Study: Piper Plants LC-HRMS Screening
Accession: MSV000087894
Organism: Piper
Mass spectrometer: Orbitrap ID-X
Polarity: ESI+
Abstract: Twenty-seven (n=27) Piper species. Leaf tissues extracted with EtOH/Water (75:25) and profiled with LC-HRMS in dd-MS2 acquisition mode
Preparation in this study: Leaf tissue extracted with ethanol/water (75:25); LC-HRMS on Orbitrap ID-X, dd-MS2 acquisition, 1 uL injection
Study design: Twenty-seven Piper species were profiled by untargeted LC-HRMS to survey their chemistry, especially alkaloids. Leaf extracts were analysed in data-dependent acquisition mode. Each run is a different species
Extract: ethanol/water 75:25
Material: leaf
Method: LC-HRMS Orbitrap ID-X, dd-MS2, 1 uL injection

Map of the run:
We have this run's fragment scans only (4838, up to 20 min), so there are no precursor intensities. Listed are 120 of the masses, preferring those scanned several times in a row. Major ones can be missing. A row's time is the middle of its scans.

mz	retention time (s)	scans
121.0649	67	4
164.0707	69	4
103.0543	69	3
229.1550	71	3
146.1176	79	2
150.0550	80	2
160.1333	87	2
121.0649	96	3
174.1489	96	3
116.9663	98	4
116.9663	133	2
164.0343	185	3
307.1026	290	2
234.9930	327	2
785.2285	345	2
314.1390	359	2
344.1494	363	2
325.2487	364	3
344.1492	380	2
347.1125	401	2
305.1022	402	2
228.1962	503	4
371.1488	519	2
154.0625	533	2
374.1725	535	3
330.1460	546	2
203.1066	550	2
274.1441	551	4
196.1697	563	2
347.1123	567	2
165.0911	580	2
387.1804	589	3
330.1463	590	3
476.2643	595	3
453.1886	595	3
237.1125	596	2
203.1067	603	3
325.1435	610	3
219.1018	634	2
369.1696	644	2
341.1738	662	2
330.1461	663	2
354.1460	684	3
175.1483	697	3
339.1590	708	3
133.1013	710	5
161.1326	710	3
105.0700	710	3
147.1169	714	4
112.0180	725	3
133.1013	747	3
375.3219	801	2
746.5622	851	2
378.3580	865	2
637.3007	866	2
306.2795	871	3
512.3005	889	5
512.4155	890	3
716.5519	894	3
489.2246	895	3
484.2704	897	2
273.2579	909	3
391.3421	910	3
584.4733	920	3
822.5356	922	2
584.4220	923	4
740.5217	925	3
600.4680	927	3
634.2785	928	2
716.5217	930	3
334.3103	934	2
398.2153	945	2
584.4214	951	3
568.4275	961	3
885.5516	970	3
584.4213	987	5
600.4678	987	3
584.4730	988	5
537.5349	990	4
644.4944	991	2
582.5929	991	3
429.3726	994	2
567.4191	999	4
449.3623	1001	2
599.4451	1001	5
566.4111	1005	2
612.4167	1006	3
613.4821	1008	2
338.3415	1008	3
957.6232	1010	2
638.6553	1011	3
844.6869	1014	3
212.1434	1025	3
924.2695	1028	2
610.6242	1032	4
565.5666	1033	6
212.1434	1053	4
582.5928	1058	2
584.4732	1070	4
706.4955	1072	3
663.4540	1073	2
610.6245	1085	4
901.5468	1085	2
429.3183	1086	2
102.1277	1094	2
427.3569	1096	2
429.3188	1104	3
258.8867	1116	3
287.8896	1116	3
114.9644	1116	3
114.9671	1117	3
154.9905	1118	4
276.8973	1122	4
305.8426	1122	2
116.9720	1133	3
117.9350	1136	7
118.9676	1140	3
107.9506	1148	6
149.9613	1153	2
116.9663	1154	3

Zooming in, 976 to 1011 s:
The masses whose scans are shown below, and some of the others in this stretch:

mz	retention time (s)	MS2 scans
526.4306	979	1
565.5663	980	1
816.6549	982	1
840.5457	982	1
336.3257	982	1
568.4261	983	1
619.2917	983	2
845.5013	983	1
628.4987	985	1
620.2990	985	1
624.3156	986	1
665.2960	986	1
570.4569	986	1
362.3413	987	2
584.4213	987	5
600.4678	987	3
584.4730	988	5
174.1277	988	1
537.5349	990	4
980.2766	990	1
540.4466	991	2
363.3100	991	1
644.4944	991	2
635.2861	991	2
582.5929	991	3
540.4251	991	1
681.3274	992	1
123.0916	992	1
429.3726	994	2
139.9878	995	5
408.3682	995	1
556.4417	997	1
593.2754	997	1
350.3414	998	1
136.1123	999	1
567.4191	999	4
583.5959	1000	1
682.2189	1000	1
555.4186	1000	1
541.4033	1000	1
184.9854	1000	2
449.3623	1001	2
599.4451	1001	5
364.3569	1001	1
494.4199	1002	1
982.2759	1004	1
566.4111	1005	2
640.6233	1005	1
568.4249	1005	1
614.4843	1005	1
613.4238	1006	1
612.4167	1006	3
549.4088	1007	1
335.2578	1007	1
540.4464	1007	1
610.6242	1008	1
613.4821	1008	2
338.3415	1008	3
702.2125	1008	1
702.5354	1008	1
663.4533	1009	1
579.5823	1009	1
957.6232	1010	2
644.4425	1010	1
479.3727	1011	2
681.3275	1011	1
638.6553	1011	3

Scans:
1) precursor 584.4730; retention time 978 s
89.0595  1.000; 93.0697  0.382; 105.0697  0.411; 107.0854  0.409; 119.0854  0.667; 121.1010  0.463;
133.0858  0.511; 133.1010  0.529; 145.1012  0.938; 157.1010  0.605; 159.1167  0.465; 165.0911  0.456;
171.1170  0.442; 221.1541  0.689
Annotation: Tentatively CCCCCCCCCCCCCCOCCOCCOCCOCCOCCOCCOCCOCCO or a related isomer (C30H62O9, [M+NH4]+). Estimated probability 0.52. Class: Organooxygen compounds. This scan alone may not settle the call.
Peaks: 221.1541 C14H21O2+; 171.1170 C13H15+; 165.0911 C10H13O2+; 159.1167 C12H15+; 157.1010 C12H13+; 145.1012 C11H13+; 133.1010 C10H13+; 133.0858 C6H13O3+; 121.1010 C9H13+; 119.0854 C9H11+; 107.0854 C8H11+; 105.0697 C8H9+; 93.0697 C7H9+; 89.0595 C4H9O2+

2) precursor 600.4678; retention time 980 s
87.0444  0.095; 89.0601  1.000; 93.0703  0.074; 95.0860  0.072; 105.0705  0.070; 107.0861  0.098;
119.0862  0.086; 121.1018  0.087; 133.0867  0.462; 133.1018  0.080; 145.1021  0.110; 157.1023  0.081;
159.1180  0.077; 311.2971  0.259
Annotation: Best ion formula, uncertain: C30H66NO10+. This spectrum alone may not be enough to confirm it. Estimated probability 0.56.
Peaks: 133.1018 C10H13+; 121.1018 C9H13+; 119.0862 C9H11+; 107.0861 C8H11+; 105.0705 C8H9+; 95.0860 C7H11+; 93.0703 C7H9+; 89.0601 C4H9O2+; 87.0444 C4H7O2+
Structure candidates for C30H62O10 [M+NH4]+, most likely first: Polidocanol, CCCCCCCCCCCCOCCOCCOCCOCCOCCOCCOCCOCCOCCO, p=32%; other, p=68%

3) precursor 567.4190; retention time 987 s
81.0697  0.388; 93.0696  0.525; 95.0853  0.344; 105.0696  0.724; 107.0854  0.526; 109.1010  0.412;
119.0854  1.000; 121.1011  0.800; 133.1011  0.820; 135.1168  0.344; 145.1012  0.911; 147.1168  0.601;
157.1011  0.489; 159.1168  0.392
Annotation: The ion is C40H55O2+. Estimated probability 1.00. Class: Prenol lipids.
Peaks: 159.1168 C12H15+; 157.1011 C12H13+; 147.1168 C11H15+; 145.1012 C11H13+; 135.1168 C10H15+; 133.1011 C10H13+; 121.1011 C9H13+; 119.0854 C9H11+; 109.1010 C8H13+; 107.0854 C8H11+; 105.0696 C8H9+; 95.0853 C7H11+; 93.0696 C7H9+; 81.0697 C6H9+

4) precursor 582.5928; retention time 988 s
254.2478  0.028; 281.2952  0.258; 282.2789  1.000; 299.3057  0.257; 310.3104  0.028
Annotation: Best ion formula, uncertain: C36H76N3O2+. Estimated probability 0.51.
Peaks: 299.3057 C18H39N2O+; 282.2789 C18H36NO+; 281.2952 C18H37N2+
Structure candidates for C36H72N2O2 [M+NH4]+, most likely first: N-[2-(hexadecanoylamino)ethyl]octadecanamide, CCCCCCCCCCCCCCCCCC(=O)NCCNC(=O)CCCCCCCCCCCCCCC, p=43%; other, p=57%

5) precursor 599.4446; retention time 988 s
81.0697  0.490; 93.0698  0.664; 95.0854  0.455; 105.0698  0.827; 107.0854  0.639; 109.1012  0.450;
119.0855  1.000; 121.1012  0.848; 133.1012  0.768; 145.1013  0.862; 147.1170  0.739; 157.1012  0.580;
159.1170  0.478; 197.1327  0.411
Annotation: By mass alone: 159.1170 C12H15+, 157.1012 C12H13+, 147.1170 C11H15+, 145.1013 C11H13+, 133.1012 C10H13+, 121.1012 C9H13+, 119.0855 C9H11+, 109.1012 C8H13+, 107.0854 C8H11+, 105.0698 C8H9+, 95.0854 C7H11+, 93.0698 C7H9+, 81.0697 C6H9+. Candidate ion formulas, none certain: C34H64O6P+, score 0.25; C41H59O3+, score 0.22. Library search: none.

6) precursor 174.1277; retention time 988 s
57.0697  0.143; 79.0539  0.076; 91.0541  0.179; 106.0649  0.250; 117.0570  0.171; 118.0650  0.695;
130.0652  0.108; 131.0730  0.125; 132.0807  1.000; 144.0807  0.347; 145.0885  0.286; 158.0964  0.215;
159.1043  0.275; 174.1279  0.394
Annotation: Level 2: 2,2,4-Trimethyl-1,2-dihydroquinoline | C12H15N | [M+H]+ | CC1=CC(C)(C)Nc2ccccc21. Compound class: Organoheterocyclic compounds > Quinolines and derivatives.
Peaks: 174.1279 C12H16N+ (precursor); 159.1043 C11H13N+•; 158.0964 C11H12N+; 145.0885 C10H11N+•; 144.0807 C10H10N+; 132.0807 C9H10N+; 131.0730 C9H9N+•; 130.0652 C9H8N+; 118.0650 C8H8N+; 117.0570 C8H7N+•; 106.0649 C7H8N+; 91.0541 C7H7+; 79.0539 C6H7+; 57.0697 C4H9+

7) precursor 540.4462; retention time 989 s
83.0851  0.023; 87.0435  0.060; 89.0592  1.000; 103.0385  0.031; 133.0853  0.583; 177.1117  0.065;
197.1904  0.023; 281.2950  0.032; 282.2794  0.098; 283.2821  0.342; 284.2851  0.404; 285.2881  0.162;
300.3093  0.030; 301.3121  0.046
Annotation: Tentatively CCCCCCCCCCCCCCOCCOCCOCCOCCOCCOCCOCCO or a related isomer (C28H58O8, [M+NH4]+). Estimated probability 0.52. Class: Organooxygen compounds. This scan alone may not settle the call.
Peaks: 282.2794 C18H36NO+; 87.0435 C4H7O2+

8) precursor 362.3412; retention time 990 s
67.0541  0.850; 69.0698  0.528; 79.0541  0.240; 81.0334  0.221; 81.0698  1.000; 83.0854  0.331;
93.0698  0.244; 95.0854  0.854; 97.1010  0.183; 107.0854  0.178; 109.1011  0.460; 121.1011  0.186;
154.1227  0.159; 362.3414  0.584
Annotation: Likely formula C24H43NO ([M+H]+, ion C24H44NO+). Estimated probability 0.92.
Peaks: 362.3414 C24H44NO+ (precursor); 154.1227 C9H16NO+; 121.1011 C9H13+; 109.1011 C8H13+; 107.0854 C8H11+; 97.1010 C7H13+; 95.0854 C7H11+; 93.0698 C7H9+; 83.0854 C6H11+; 81.0698 C6H9+; 81.0334 C5H5O+; 79.0541 C6H7+; 69.0698 C5H9+; 67.0541 C5H7+

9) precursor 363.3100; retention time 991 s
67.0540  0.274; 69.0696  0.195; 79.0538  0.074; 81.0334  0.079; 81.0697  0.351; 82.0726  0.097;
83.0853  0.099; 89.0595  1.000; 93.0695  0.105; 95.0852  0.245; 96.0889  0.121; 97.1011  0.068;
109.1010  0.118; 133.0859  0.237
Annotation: Tentatively 3,6,9,12-Tetraoxatetracosan-1-ol, CCCCCCCCCCCCOCCOCCOCCOCCO or a related isomer (C20H42O5, [M+H]+). Estimated probability 0.66. Class: Organooxygen compounds. This scan alone may not settle the call.
Peaks: 109.1010 C8H13+; 97.1011 C7H13+; 95.0852 C7H11+; 93.0695 C7H9+; 83.0853 C6H11+; 81.0697 C6H9+; 81.0334 C5H5O+; 79.0538 C6H7+; 69.0696 C5H9+; 67.0540 C5H7+
Structure candidates for C20H42O5 [M+H]+, most likely first: 3,6,9,12-Tetraoxatetracosan-1-ol, CCCCCCCCCCCCOCCOCCOCCOCCO, p=36%; 1-[2-[2-[2-(2-hexoxyethoxy)ethoxy]ethoxy]ethoxy]hexane, CCCCCCOCCOCCOCCOCCOCCCCCC, p=7%; 1-[2-[2-[2-(2-pentoxyethoxy)ethoxy]ethoxy]ethoxy]heptane, CCCCCCCOCCOCCOCCOCCOCCCCC, p=6%; other, p=51%

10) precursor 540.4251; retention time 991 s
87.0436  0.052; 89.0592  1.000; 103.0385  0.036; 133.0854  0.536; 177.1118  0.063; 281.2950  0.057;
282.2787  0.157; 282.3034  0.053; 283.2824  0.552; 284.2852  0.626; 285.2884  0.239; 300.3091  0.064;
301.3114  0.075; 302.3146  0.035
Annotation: Best ion formula, uncertain: C31H58NO6+. This spectrum alone may not be enough to confirm it. Estimated probability 0.64.
Peaks: 282.2787 C18H36NO+; 87.0436 C4H7O2+

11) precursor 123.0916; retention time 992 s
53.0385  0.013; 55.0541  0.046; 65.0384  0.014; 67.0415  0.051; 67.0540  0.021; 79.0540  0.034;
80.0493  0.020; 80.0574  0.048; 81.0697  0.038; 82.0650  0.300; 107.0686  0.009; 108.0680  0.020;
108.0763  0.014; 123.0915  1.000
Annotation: Candidate ion formulas, none certain: C7H11N2+, score 0.86. The first would be C7H10N2 as [M+H]+. Assuming C7H11N2+: fragments: 82.0650 C5H8N+, 81.0697 C6H9+, 80.0493 C5H6N+, 79.0540 C6H7+, 67.0540 C5H7+, 65.0384 C5H5+, 55.0541 C4H7+, 53.0385 C4H5+. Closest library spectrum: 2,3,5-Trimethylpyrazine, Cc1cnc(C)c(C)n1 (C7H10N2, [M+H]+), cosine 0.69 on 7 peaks; too weak to name it.

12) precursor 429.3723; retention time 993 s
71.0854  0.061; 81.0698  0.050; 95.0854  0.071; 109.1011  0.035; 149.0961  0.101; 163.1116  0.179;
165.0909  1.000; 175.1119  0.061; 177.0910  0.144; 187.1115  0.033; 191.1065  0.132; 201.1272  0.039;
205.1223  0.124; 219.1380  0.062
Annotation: Likely formula C29H48O2 ([M+H]+, ion C29H49O2+). Estimated probability 0.72. Class: Prenol lipids.
Peaks: 219.1380 C14H19O2+; 205.1223 C13H17O2+; 191.1065 C12H15O2+; 177.0910 C11H13O2+; 175.1119 C12H15O+; 165.0909 C10H13O2+; 163.1116 C11H15O+; 149.0961 C10H13O+; 95.0854 C7H11+; 81.0698 C6H9+; 71.0854 C5H11+

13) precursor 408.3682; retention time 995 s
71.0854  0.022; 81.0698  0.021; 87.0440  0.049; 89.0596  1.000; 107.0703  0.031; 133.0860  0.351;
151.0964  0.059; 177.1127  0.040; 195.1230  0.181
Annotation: Tentatively 2-[2-[2-(2-tetradecoxyethoxy)ethoxy]ethoxy]ethanol, CCCCCCCCCCCCCCOCCOCCOCCOCCO or a related isomer (C22H46O5, [M+NH4]+). Estimated probability 0.65. Class: Organooxygen compounds.
Peaks: 195.1230 C8H19O5+; 151.0964 C6H15O4+; 87.0440 C4H7O2+

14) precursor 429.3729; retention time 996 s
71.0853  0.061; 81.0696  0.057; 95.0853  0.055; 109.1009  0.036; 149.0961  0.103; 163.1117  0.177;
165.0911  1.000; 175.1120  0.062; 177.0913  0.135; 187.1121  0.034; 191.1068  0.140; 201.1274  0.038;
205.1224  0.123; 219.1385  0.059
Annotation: The ion is C29H49O2+. Estimated probability 0.96. Class: Prenol lipids.
Peaks: 219.1385 C14H19O2+; 205.1224 C13H17O2+; 191.1068 C12H15O2+; 177.0913 C11H13O2+; 175.1120 C12H15O+; 165.0911 C10H13O2+; 163.1117 C11H15O+; 149.0961 C10H13O+; 95.0853 C7H11+; 81.0696 C6H9+; 71.0853 C5H11+

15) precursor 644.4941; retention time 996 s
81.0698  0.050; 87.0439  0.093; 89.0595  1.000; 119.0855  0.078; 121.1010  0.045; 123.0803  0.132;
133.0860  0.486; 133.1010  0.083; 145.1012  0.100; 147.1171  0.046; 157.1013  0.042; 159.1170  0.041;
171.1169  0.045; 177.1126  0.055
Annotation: Tentatively CCCCCCCCCCCCOCCOCCOCCOCCOCCOCCOCCOCCOCCOCCO or a related isomer (C32H66O11, [M+NH4]+). Estimated probability 0.51. Class: Organooxygen compounds.
Peaks: 177.1126 C8H17O4+; 171.1169 C13H15+; 159.1170 C12H15+; 157.1013 C12H13+; 147.1171 C11H15+; 145.1012 C11H13+; 133.1010 C10H13+; 133.0860 C6H13O3+; 123.0803 C8H11O+; 121.1010 C9H13+; 119.0855 C9H11+; 89.0595 C4H9O2+; 87.0439 C4H7O2+; 81.0698 C6H9+
Structure candidates for C32H66O11 [M+NH4]+, most likely first: CCCCCCCCCCCCOCCOCCOCCOCCOCCOCCOCCOCCOCCOCCO, p=47%; other, p=53%

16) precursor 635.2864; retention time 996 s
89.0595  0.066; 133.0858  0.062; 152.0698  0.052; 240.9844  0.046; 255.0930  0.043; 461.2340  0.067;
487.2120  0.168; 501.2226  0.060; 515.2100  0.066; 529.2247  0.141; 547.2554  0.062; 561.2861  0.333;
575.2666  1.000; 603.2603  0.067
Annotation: Likely formula C37H38N4O6 ([M+H]+, ion C37H39N4O6+).

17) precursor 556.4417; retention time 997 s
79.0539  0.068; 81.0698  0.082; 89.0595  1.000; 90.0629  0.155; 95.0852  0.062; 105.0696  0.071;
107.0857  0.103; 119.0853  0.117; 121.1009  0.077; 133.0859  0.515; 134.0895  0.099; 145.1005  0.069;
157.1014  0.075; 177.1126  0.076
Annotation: [M+NH4]+ of C28H58O9; probably Octaethylene glycol monododecyl ether, CCCCCCCCCCCCOCCOCCOCCOCCOCCOCCOCCOCCO or a near isomer. Estimated probability 0.72. Class: Organooxygen compounds.
Peaks: 177.1126 C8H17O4+; 157.1014 C12H13+; 145.1005 C11H13+; 133.0859 C6H13O3+; 121.1009 C9H13+; 119.0853 C9H11+; 107.0857 C8H11+; 105.0696 C8H9+; 95.0852 C7H11+; 89.0595 C4H9O2+; 81.0698 C6H9+; 79.0539 C6H7+

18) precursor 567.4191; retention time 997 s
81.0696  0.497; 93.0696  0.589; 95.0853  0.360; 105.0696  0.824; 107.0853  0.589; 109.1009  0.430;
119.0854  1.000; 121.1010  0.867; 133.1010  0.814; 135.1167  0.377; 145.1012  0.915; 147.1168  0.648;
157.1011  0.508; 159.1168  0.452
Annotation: The ion is C40H55O2+. Estimated probability 1.00. Class: Prenol lipids.
Peaks: 159.1168 C12H15+; 157.1011 C12H13+; 147.1168 C11H15+; 145.1012 C11H13+; 135.1167 C10H15+; 133.1010 C10H13+; 121.1010 C9H13+; 119.0854 C9H11+; 109.1009 C8H13+; 107.0853 C8H11+; 105.0696 C8H9+; 95.0853 C7H11+; 93.0696 C7H9+; 81.0696 C6H9+

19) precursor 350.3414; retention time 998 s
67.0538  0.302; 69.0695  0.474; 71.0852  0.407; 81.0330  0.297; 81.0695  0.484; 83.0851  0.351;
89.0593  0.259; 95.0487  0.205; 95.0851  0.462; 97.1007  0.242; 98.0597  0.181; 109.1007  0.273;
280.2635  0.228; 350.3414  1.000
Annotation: Best ion formula, uncertain: C23H44NO+. This ion alone may not settle the call. Estimated probability 0.54.
Peaks: 350.3414 C23H44NO+ (precursor); 280.2635 C18H34NO+; 109.1007 C8H13+; 98.0597 C5H8NO+; 97.1007 C7H13+; 95.0851 C7H11+; 95.0487 C6H7O+; 83.0851 C6H11+; 81.0695 C6H9+; 81.0330 C5H5O+; 71.0852 C5H11+; 69.0695 C5H9+; 67.0538 C5H7+

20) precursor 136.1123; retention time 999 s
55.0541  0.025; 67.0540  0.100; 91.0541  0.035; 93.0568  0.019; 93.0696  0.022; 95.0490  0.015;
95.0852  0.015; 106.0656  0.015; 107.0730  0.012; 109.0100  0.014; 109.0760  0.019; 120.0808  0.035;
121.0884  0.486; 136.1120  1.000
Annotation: The ion is C9H14N+. Estimated probability 1.00.
Peaks: 136.1120 C9H14N+ (precursor); 121.0884 C8H11N+•; 120.0808 C8H10N+; 93.0696 C7H9+; 91.0541 C7H7+; 67.0540 C5H7+; 55.0541 C4H7+

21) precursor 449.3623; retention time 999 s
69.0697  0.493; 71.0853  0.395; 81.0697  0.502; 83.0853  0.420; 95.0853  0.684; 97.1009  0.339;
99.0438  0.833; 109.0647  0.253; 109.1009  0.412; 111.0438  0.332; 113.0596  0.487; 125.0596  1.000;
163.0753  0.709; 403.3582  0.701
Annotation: Best ion formula, uncertain: C28H49O4+. Estimated probability 0.80.
Peaks: 163.0753 C10H11O2+; 125.0596 C7H9O2+; 113.0596 C6H9O2+; 111.0438 C6H7O2+; 109.1009 C8H13+; 109.0647 C7H9O+; 99.0438 C5H7O2+; 97.1009 C7H13+; 95.0853 C7H11+; 83.0853 C6H11+; 81.0697 C6H9+; 71.0853 C5H11+; 69.0697 C5H9+

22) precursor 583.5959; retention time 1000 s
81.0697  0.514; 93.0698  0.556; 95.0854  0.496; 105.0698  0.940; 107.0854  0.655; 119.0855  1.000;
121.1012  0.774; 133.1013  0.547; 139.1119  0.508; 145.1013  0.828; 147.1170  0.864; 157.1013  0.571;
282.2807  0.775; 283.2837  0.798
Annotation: By mass alone: 157.1013 C12H13+, 147.1170 C11H15+, 145.1013 C11H13+, 139.1119 C9H15O+, 133.1013 C10H13+, 121.1012 C9H13+, 119.0855 C9H11+, 107.0854 C8H11+, 105.0698 C8H9+, 95.0854 C7H11+, 93.0698 C7H9+, 81.0697 C6H9+. Formula: undetermined. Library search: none.

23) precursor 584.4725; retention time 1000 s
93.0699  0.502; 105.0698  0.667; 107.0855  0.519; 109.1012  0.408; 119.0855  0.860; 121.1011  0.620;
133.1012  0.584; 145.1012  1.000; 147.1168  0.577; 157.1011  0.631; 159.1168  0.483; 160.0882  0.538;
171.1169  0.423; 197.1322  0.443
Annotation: Likely formula C30H62O9 ([M+NH4]+, ion C30H66NO9+). This scan alone may not settle the call. Estimated probability 0.82.
Peaks: 197.1322 C15H17+; 171.1169 C13H15+; 160.0882 C11H12O+•; 159.1168 C12H15+; 157.1011 C12H13+; 147.1168 C11H15+; 145.1012 C11H13+; 133.1012 C10H13+; 121.1011 C9H13+; 119.0855 C9H11+; 109.1012 C8H13+; 107.0855 C8H11+; 105.0698 C8H9+; 93.0699 C7H9+
Structure candidates for C30H62O9 [M+NH4]+, most likely first: CCCCCCCCCCCCCCOCCOCCOCCOCCOCCOCCOCCOCCO, p=46%; CCCCCCCCCCCCOCC(C)OCC(C)OCCOCCOCCOCCOCCOCCO, p=5%; other, p=49%

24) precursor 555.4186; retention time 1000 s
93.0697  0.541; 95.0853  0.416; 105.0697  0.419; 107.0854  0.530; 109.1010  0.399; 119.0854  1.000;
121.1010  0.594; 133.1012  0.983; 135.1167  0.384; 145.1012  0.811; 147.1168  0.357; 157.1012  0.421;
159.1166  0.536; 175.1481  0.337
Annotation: The ion is C39H55O2+. Estimated probability 0.98. Class: Prenol lipids.
Peaks: 175.1481 C13H19+; 159.1166 C12H15+; 157.1012 C12H13+; 147.1168 C11H15+; 145.1012 C11H13+; 135.1167 C10H15+; 133.1012 C10H13+; 121.1010 C9H13+; 119.0854 C9H11+; 109.1010 C8H13+; 107.0854 C8H11+; 105.0697 C8H9+; 95.0853 C7H11+; 93.0697 C7H9+

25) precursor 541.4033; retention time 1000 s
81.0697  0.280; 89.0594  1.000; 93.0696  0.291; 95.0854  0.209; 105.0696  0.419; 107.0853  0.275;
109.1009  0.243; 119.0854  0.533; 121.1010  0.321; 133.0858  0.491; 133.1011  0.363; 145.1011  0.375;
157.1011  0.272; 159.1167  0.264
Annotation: Best ion formula, uncertain: C38H53O2+. Estimated probability 0.59.
Peaks: 159.1167 C12H15+; 157.1011 C12H13+; 145.1011 C11H13+; 133.1011 C10H13+; 121.1010 C9H13+; 119.0854 C9H11+; 109.1009 C8H13+; 107.0853 C8H11+; 105.0696 C8H9+; 95.0854 C7H11+; 93.0696 C7H9+; 81.0697 C6H9+
Structure candidates for C38H52O2 [M+H]+, most likely first: CC(C=CC=C(C)C=CC1=C(C)CC(O)CC1(C)C)=CC=CC=C(C)C=CC=C(C)C=CC1CCC(O)C=C1C, p=15%; CC(C=CC=C(C)C=CC1=C(C)CC(O)CC1C)=CC=CC=C(C)C=CC=C(C)C=CC1=C(C)CC(O)CC1C, p=11%; CC(C=CC=C(C)C=CC1=CCC(O)CC1(C)C)=CC=CC=C(C)C=CC=C(C)C=CC1C=CC(O)CC1(C)C, p=5%; CC(C=CC=C(C)C=CC1=C(C)CC(O)C1(C)C)=CC=CC=C(C)C=CC=C(C)C=CC1=C(C)CC(O)C1(C)C, p=3%; other, p=66%

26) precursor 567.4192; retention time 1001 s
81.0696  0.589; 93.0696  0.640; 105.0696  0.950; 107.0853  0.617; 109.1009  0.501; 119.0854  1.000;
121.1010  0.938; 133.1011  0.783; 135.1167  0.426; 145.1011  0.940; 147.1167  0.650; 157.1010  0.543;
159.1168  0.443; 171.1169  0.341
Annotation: The ion is C40H55O2+. Estimated probability 1.00. Class: Prenol lipids.
Peaks: 171.1169 C13H15+; 159.1168 C12H15+; 157.1010 C12H13+; 147.1167 C11H15+; 145.1011 C11H13+; 135.1167 C10H15+; 133.1011 C10H13+; 121.1010 C9H13+; 119.0854 C9H11+; 109.1009 C8H13+; 107.0853 C8H11+; 105.0696 C8H9+; 93.0696 C7H9+; 81.0696 C6H9+

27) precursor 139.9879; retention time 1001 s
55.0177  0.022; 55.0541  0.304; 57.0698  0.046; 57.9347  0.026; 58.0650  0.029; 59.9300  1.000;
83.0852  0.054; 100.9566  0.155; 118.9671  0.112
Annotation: Formula: undetermined. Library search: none.

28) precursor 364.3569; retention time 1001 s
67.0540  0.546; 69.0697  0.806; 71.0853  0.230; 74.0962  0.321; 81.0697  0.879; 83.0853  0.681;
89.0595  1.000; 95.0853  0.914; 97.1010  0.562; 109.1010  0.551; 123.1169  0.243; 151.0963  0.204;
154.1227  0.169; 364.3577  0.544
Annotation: Best ion formula, uncertain: C24H46NO+. Estimated probability 0.72.
Peaks: 364.3577 C24H46NO+ (precursor); 154.1227 C9H16NO+; 123.1169 C9H15+; 109.1010 C8H13+; 97.1010 C7H13+; 95.0853 C7H11+; 83.0853 C6H11+; 81.0697 C6H9+; 74.0962 C4H12N+; 71.0853 C5H11+; 69.0697 C5H9+; 67.0540 C5H7+

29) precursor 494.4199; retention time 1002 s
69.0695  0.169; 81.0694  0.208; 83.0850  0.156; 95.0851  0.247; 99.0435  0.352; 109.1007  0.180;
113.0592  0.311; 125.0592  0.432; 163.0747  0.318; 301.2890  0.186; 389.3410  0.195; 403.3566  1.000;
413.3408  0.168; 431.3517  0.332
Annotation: Best ion formula, uncertain: C30H56NO4+. Estimated probability 0.88.
Peaks: 431.3517 C28H47O3+; 413.3408 C28H45O2+; 403.3566 C27H47O2+; 389.3410 C26H45O2+; 301.2890 C22H37+; 163.0747 C10H11O2+; 125.0592 C7H9O2+; 113.0592 C6H9O2+; 109.1007 C8H13+; 99.0435 C5H7O2+; 95.0851 C7H11+; 83.0850 C6H11+; 81.0694 C6H9+; 69.0695 C5H9+

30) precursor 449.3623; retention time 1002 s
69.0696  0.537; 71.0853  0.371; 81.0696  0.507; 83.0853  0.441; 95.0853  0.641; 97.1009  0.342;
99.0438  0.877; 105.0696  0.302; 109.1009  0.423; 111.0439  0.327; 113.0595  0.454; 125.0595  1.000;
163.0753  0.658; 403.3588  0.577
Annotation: Best ion formula, uncertain: C28H49O4+. Estimated probability 0.80.
Peaks: 163.0753 C10H11O2+; 125.0595 C7H9O2+; 113.0595 C6H9O2+; 111.0439 C6H7O2+; 109.1009 C8H13+; 105.0696 C8H9+; 99.0438 C5H7O2+; 97.1009 C7H13+; 95.0853 C7H11+; 83.0853 C6H11+; 81.0696 C6H9+; 71.0853 C5H11+; 69.0696 C5H9+

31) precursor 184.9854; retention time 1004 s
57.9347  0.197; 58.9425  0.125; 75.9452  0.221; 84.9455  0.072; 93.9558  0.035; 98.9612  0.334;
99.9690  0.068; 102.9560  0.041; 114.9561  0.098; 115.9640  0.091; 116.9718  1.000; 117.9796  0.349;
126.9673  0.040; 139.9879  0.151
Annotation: Likely inorganic or metal-containing ion. Estimated probability 0.80.

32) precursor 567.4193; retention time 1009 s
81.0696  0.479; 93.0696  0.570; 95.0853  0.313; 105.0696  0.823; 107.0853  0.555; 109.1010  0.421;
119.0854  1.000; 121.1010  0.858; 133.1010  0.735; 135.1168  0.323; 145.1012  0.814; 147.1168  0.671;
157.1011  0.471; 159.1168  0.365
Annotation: The ion is C40H55O2+. Estimated probability 1.00. Class: Prenol lipids.
Peaks: 159.1168 C12H15+; 157.1011 C12H13+; 147.1168 C11H15+; 145.1012 C11H13+; 135.1168 C10H15+; 133.1010 C10H13+; 121.1010 C9H13+; 119.0854 C9H11+; 109.1010 C8H13+; 107.0853 C8H11+; 105.0696 C8H9+; 95.0853 C7H11+; 93.0696 C7H9+; 81.0696 C6H9+

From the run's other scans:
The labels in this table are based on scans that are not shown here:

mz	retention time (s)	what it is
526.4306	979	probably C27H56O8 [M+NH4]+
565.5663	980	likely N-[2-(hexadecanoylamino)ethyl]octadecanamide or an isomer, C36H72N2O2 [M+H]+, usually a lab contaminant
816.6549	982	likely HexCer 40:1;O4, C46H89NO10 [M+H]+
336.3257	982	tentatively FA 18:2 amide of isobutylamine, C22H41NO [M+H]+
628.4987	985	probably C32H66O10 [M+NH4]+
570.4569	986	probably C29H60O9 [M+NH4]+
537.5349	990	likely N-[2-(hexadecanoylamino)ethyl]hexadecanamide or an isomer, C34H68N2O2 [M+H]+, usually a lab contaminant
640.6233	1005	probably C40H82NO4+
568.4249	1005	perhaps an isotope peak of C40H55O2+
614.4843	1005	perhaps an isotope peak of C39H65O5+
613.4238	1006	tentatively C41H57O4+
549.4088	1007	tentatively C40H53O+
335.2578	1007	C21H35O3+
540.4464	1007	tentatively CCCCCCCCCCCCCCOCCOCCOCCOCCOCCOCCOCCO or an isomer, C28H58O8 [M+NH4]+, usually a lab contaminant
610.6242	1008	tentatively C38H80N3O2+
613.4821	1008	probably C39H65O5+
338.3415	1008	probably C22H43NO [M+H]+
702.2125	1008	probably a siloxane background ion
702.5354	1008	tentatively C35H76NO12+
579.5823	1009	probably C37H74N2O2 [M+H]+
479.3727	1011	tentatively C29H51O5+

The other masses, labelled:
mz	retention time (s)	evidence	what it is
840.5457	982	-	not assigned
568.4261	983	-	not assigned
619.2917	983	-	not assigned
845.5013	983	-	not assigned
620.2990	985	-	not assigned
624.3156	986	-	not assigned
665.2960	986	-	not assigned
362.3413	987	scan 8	probably C24H43NO [M+H]+
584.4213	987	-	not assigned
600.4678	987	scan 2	tentatively C30H66NO10+
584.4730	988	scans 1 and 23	tentatively CCCCCCCCCCCCCCOCCOCCOCCOCCOCCOCCOCCOCCO or an isomer, C30H62O9 [M+NH4]+, usually a lab contaminant
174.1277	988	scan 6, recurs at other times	putatively 2,2,4-Trimethyl-1,2-dihydroquinoline, C12H15N [M+H]+, usually a lab contaminant (perhaps background, or a peak's tail)
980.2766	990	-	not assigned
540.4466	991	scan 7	tentatively CCCCCCCCCCCCCCOCCOCCOCCOCCOCCOCCOCCO or an isomer, C28H58O8 [M+NH4]+, usually a lab contaminant
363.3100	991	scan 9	tentatively 3,6,9,12-Tetraoxatetracosan-1-ol or an isomer, C20H42O5 [M+H]+, usually a lab contaminant
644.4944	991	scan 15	tentatively CCCCCCCCCCCCOCCOCCOCCOCCOCCOCCOCCOCCOCCOCCO or an isomer, C32H66O11 [M+NH4]+, usually a lab contaminant
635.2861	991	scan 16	probably C37H38N4O6 [M+H]+
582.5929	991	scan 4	tentatively C36H76N3O2+
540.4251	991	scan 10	tentatively C31H58NO6+
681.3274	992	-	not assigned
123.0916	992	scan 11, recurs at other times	not assigned (perhaps background, or a peak's tail)
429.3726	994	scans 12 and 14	probably C29H48O2 [M+H]+
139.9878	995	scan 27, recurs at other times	not assigned (perhaps background, or a peak's tail)
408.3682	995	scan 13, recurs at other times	tentatively 2-[2-[2-(2-tetradecoxyethoxy)ethoxy]ethoxy]ethanol or an isomer, C22H46O5 [M+NH4]+, usually a lab contaminant (perhaps background, or a peak's tail)
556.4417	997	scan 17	likely Octaethylene glycol monododecyl ether or an isomer, C28H58O9 [M+NH4]+, usually a lab contaminant
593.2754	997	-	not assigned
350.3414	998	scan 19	tentatively C23H44NO+
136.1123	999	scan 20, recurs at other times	C9H14N+ (perhaps background, or a peak's tail)
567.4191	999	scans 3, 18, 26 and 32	C40H55O2+
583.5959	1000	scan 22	not assigned
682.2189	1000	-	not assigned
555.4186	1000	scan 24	C39H55O2+
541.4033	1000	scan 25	tentatively C38H53O2+
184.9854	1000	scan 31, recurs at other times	probably an inorganic or metal-containing ion (perhaps background, or a peak's tail)
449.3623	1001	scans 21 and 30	tentatively C28H49O4+
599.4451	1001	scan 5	not assigned
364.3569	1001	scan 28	tentatively C24H46NO+
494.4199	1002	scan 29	tentatively C30H56NO4+
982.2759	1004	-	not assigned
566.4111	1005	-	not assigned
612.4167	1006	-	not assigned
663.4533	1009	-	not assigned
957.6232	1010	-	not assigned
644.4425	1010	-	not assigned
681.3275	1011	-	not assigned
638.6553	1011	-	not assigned